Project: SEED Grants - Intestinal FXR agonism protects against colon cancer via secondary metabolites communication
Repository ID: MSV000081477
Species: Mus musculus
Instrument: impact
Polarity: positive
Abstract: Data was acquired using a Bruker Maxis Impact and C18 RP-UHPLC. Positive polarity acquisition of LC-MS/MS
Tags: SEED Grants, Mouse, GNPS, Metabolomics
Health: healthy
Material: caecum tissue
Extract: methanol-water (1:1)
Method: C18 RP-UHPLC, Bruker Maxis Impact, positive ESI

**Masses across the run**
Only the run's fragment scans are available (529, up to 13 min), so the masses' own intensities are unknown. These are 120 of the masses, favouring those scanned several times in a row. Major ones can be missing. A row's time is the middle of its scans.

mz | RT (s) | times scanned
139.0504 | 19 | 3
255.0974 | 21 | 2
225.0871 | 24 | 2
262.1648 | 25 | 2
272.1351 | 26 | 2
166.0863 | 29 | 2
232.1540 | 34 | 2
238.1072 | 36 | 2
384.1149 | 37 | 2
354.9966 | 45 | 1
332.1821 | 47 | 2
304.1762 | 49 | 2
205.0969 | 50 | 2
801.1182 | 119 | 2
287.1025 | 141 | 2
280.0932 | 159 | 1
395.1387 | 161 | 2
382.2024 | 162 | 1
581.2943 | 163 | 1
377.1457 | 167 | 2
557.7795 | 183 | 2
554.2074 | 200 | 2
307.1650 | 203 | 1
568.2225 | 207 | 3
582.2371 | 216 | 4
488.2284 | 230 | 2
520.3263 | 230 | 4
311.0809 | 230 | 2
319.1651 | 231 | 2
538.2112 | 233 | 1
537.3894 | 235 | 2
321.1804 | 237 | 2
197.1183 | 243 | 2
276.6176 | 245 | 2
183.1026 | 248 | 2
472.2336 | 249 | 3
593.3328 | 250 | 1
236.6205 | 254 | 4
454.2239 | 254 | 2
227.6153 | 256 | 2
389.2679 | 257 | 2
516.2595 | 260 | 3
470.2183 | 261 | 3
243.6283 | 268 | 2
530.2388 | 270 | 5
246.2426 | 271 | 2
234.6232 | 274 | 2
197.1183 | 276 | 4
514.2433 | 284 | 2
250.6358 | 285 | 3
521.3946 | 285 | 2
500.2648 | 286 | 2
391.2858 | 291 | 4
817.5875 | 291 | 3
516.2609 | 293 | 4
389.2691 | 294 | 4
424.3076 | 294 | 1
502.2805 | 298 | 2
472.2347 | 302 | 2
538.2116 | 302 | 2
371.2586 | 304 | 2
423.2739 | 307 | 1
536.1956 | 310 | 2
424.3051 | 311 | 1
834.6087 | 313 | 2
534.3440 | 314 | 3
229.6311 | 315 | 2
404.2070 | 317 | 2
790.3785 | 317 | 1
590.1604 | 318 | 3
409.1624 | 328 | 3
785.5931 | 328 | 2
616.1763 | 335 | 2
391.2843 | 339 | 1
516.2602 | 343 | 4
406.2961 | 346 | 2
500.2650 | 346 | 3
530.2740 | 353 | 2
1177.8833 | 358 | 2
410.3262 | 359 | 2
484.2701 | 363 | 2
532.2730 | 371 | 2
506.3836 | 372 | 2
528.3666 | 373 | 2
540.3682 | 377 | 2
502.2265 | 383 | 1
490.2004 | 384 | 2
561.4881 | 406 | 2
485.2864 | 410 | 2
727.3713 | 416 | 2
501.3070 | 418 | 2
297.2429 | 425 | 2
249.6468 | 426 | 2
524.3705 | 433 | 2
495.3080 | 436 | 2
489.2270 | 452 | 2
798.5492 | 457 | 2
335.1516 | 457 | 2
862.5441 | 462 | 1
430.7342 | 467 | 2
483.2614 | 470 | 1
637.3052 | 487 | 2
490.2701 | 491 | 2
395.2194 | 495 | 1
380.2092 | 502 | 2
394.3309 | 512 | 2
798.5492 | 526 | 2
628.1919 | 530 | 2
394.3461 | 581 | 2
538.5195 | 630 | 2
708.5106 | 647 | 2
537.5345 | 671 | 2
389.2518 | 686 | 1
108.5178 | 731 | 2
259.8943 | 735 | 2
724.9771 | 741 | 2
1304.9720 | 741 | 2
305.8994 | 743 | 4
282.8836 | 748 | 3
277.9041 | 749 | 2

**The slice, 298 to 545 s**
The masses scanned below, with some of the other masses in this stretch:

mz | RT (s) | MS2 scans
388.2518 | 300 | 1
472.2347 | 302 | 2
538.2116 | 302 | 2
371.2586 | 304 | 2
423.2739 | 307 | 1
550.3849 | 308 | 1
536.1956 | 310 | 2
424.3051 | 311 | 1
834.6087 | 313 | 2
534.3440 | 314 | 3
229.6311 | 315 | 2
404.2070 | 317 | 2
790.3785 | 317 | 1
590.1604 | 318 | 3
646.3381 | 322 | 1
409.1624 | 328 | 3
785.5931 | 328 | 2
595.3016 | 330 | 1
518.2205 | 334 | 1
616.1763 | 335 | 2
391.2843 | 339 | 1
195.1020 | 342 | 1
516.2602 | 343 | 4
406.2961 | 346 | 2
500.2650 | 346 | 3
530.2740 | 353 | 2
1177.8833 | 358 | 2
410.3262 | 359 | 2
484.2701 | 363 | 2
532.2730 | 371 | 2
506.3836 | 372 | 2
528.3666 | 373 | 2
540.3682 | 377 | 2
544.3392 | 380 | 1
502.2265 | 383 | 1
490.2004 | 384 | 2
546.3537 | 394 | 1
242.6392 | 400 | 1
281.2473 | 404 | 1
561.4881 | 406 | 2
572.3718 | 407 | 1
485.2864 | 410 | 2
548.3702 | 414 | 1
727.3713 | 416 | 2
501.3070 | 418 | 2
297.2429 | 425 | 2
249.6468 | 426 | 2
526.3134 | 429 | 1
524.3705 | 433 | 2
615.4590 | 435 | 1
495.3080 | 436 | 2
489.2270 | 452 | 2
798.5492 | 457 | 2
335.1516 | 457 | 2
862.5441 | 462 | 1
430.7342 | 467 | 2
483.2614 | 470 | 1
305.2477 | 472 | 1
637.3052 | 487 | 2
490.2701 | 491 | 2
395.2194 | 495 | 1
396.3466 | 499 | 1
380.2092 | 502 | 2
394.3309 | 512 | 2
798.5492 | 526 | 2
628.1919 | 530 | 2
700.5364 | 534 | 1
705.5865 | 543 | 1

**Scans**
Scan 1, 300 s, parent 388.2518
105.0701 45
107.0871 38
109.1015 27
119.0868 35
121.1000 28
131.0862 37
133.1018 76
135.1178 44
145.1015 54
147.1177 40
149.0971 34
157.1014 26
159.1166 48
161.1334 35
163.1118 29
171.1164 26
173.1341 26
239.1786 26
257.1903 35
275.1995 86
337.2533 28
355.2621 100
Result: Small ions: 159.1166 C12H15+, 145.1015 C11H13+, 133.1018 C10H13+, 131.0862 C10H11+, 105.0701 C8H9+.

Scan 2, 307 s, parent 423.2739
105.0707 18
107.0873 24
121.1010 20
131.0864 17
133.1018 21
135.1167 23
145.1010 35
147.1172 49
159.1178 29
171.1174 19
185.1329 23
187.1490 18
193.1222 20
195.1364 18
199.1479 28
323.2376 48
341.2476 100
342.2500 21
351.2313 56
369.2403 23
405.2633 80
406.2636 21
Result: C24H39O6+; most likely C24H38O6 as [M+H]+. No structure assigned. (p = 0.98)

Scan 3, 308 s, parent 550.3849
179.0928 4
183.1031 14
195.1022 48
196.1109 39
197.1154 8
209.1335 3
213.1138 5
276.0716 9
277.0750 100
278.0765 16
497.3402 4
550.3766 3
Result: Ion formula probably C30H52N3O6+. A better scan would help confirm this.

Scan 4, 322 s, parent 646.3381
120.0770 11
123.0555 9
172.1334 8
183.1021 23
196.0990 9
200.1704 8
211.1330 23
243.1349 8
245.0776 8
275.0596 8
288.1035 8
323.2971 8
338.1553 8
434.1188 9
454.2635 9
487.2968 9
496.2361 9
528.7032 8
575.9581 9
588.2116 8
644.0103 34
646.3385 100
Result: Small ions: 172.1334 C9H18NO2+, 123.0555 C6H7N2O+.

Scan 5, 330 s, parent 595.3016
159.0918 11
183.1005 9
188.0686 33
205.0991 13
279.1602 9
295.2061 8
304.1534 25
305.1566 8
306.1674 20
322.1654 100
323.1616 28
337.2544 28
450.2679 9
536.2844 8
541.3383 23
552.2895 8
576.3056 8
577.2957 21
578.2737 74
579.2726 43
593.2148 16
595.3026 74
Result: Small ions: 159.0918 C10H11N2+.

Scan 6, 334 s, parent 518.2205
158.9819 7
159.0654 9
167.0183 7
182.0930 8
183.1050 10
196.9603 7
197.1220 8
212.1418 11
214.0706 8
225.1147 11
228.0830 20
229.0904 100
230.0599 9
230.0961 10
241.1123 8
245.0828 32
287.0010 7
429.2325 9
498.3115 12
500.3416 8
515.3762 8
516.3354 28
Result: Small ions: 159.0654 C7H11O4+.

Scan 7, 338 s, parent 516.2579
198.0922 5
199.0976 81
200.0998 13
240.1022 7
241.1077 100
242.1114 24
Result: Unassigned.

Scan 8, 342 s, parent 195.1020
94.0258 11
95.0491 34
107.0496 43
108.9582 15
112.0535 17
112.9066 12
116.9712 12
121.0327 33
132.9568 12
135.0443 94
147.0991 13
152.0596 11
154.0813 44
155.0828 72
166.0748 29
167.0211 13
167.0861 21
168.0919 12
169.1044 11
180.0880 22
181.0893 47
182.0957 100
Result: Ion formula probably C11H15O3+. Possibly formed in the source. Some main peaks are unassigned, so the spectrum may be mixed.

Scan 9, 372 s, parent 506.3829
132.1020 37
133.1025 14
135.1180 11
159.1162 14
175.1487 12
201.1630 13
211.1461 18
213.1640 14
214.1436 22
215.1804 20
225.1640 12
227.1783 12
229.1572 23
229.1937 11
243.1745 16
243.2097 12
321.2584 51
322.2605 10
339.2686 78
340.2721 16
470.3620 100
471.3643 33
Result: Neutral losses: 2 H2O to 470.3620. [M+H]+ of C30H51NO5; probably leucinodeoxycholic acid, CC(C)CC(NC(=O)CCC(C)C1CCC2C3CCC4CC(O)CCC4(C)C3CC(O)C12C)C(=O)O or a near isomer.

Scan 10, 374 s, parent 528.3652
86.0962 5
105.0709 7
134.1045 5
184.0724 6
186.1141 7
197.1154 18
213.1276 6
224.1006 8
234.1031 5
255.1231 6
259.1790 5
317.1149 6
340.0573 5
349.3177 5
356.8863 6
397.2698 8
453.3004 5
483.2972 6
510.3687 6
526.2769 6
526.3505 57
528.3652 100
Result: Comes out with scan 9, and the two masses fit one molecule, C30H51NO5, as [M+H]+ there and [M+Na]+ here. So this ion is probably C30H51NNaO5+.

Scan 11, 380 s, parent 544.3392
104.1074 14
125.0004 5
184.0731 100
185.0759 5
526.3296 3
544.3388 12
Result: LPC 20:4, C28H50NO7P, [M+H]+; lysophosphatidylcholine by its class-specific fragments.

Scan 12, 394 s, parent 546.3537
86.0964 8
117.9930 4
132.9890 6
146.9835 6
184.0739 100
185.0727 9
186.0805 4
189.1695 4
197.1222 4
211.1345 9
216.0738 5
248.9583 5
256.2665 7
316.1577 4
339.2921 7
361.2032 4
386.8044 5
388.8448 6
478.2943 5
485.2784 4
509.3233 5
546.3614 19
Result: Fragments: 478.2943 C23H45NO7P+, 184.0739 C5H15NO4P+, 146.9835 C4H4O4P+, 86.0964 C5H12N+. Tentatively the lipid LPC 20:3 (C28H52NO7P, [M+H]+). (p = 0.56)

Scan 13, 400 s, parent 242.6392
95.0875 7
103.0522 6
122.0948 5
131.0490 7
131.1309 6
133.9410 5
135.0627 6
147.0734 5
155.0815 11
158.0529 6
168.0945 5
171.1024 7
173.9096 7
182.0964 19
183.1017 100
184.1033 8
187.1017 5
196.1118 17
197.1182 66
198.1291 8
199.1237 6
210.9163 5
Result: Unknown.

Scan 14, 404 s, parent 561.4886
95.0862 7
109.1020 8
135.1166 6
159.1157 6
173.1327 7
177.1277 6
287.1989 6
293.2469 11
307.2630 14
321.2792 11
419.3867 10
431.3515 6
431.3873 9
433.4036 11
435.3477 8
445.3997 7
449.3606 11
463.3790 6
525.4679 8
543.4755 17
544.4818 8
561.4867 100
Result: Composition C36H65O4+; not identified further. (p = 0.93) Likely class: Fatty Acyls.

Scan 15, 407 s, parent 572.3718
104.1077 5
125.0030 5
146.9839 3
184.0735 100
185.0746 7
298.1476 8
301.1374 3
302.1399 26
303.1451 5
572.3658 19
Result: Fragments: 302.1399 C17H20NO4+, 184.0735 C5H15NO4P+, 104.1077 C5H14NO+. Lipid LPC 22:4 (C30H54NO7P, [M+H]+); chains and positions are not fixed. (p = 0.92)

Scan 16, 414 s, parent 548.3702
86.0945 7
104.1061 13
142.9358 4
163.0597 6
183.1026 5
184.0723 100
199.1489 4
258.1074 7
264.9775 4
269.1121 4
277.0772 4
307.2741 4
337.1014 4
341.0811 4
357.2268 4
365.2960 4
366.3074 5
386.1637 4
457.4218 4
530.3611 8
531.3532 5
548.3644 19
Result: Assigned ions: 530.3611 C28H53NO6P+, 183.1026 C10H15O3+, 104.1061 C5H14NO+. Lipid: LPC 20:2 (C28H54NO7P, [M+H]+).

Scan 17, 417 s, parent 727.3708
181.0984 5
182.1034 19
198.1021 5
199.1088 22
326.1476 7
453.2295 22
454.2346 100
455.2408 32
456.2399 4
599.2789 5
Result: Peaks explained: 198.1021 C12H12N3+, 182.1034 C7H12N5O+, 181.0984 C6H14FN2O3+. Best formula C39H47FN8O5 as [M+H]+; not identified further.

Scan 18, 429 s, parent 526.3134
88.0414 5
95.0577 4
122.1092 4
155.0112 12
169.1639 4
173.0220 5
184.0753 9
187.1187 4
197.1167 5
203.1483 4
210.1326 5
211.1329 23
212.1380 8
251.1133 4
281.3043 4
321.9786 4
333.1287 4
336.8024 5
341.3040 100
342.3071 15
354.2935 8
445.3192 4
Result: Fragments: 341.3040 C21H41O3+, 211.1329 C12H19O3+, 155.0112 C3H8O5P+. Composition C24H49NO9P+; not identified further. (p = 0.91) Likely class: Glycerophospholipids.

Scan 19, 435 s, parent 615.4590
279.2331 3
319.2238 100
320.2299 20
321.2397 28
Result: Fragments: 321.2397 C18H34NaO3+, 319.2238 C18H32NaO3+. Composition C36H64NaO6+; not identified further. (p = 0.92)

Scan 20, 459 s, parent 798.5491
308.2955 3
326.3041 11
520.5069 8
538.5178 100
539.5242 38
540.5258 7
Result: Assigned product ions: 538.5178 C34H68NO3+, 326.3041 C20H40NO2+. C40H81NO12P+; most likely C40H80NO12P as [M+H]+. No structure assigned. (p = 0.98) Likely class: Sphingolipids.

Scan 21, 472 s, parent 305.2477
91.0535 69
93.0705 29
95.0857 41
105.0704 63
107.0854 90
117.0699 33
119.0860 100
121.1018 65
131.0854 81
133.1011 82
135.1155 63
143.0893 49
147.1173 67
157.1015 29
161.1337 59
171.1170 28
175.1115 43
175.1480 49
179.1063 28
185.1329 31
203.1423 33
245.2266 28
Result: Composition C20H33O2+; not identified further. (p = 1.00)

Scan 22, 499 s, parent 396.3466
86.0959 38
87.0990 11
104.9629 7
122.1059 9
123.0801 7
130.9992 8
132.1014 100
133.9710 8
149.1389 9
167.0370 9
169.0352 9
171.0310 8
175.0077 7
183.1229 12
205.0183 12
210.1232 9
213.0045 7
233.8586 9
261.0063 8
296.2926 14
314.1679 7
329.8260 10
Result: Assigned ions: 132.1014 C6H14NO2+, 86.0959 C5H12N+. Composition C24H46NO3+; not identified further. (p = 0.99) Likely class: Carboxylic acids and derivatives.

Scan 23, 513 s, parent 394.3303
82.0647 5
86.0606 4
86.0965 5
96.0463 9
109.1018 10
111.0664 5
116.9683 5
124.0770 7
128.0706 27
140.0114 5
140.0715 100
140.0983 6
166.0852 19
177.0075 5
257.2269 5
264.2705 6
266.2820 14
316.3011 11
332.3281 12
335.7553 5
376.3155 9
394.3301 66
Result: Fragments: 316.3011 C22H38N+, 140.0715 C7H10NO2+, 128.0706 C6H10NO2+. Composition C24H44NO3+; not identified further. (p = 0.91)

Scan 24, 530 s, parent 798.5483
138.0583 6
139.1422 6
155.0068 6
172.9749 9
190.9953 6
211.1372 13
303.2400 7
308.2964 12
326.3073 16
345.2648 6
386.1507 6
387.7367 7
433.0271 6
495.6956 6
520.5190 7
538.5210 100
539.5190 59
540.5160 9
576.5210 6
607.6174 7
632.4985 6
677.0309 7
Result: Likely the lipid PI-Cer 34:0;O3 (C40H80NO12P, [M+H]+). (p = 0.76)

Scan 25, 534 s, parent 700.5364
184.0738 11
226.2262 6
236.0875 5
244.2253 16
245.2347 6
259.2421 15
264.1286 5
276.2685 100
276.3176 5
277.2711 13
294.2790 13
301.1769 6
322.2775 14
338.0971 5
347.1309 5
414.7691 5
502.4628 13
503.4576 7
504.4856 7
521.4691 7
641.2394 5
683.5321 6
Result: Likely the lipid HexCer 33:2;O3 (C39H73NO9, [M+H]+). A better scan would help confirm this. (p = 0.71)

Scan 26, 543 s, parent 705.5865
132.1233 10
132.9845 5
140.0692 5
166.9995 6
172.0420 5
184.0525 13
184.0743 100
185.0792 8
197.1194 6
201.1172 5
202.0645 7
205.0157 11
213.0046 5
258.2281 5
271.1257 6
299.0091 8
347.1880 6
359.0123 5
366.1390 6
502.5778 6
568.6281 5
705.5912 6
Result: Fragments are those of a sphingomyelin. Mass fits SM 34:0;O2, C39H81N2O6P, as [M+H]+. Sum composition; the individual chains are not resolved.

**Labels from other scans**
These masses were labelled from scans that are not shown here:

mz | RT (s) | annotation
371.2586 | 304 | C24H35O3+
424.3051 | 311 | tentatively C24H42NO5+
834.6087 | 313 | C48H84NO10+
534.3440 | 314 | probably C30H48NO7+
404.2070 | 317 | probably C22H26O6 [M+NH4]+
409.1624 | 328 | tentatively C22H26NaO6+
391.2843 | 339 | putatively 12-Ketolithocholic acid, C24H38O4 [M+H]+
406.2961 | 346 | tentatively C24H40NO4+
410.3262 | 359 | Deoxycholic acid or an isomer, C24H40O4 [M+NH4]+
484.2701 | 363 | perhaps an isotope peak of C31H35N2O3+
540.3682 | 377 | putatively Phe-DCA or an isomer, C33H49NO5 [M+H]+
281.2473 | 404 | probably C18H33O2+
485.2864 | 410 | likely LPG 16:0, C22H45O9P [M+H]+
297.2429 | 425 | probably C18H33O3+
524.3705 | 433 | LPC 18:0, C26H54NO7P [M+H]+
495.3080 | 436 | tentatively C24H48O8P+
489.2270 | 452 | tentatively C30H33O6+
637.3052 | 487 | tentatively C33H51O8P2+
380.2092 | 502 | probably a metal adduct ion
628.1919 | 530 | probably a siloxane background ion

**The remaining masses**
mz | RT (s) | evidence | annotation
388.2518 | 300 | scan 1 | no label
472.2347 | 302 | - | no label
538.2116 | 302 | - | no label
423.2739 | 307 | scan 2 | probably C24H38O6 [M+H]+
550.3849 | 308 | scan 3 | tentatively C30H52N3O6+
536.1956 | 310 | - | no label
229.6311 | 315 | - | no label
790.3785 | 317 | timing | probably [2M+NH4]+ of the molecule that gives 404.2070 (C22H26O6)
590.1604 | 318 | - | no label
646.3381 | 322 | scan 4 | no label
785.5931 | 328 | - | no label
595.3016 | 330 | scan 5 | no label
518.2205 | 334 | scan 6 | no label
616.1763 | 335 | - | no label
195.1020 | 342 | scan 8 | tentatively C11H15O3+ (the spectrum may be mixed)
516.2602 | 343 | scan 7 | no label
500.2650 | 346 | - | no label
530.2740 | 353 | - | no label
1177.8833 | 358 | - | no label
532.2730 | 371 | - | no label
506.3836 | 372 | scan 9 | likely leucinodeoxycholic acid or an isomer, C30H51NO5 [M+H]+
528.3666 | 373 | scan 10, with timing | probably [M+Na]+ of the molecule that gives 506.3836 (likely leucinodeoxycholic acid or an isomer)
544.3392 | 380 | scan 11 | LPC 20:4, C28H50NO7P [M+H]+
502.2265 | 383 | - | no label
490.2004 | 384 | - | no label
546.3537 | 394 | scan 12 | tentatively LPC 20:3, C28H52NO7P [M+H]+
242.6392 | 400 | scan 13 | no label
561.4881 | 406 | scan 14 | C36H65O4+
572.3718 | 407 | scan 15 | LPC 22:4, C30H54NO7P [M+H]+
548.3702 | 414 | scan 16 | LPC 20:2, C28H54NO7P [M+H]+
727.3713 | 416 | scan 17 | probably C39H47FN8O5 [M+H]+
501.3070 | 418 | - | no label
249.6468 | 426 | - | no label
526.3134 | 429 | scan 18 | C24H49NO9P+
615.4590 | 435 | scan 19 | C36H64NaO6+
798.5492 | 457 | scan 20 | probably C40H80NO12P [M+H]+
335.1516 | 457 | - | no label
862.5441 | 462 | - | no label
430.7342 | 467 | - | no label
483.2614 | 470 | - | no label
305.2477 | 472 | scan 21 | C20H33O2+
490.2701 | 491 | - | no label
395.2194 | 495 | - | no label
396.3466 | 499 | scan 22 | C24H46NO3+
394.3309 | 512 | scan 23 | C24H44NO3+
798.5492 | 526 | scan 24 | likely PI-Cer 34:0;O3, C40H80NO12P [M+H]+
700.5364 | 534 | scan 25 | likely HexCer 33:2;O3, C39H73NO9 [M+H]+
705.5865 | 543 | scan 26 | SM 34:0;O2, C39H81N2O6P [M+H]+

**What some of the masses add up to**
- At 317 s, 2 masses probably come from one molecule, C22H26O6: 404.2070 [M+NH4]+ and 790.3785 [2M+NH4]+.
- At 372 s, 2 masses probably come from one molecule, likely leucinodeoxycholic acid or an isomer (C30H51NO5): 506.3836 [M+H]+ and 528.3666 [M+Na]+.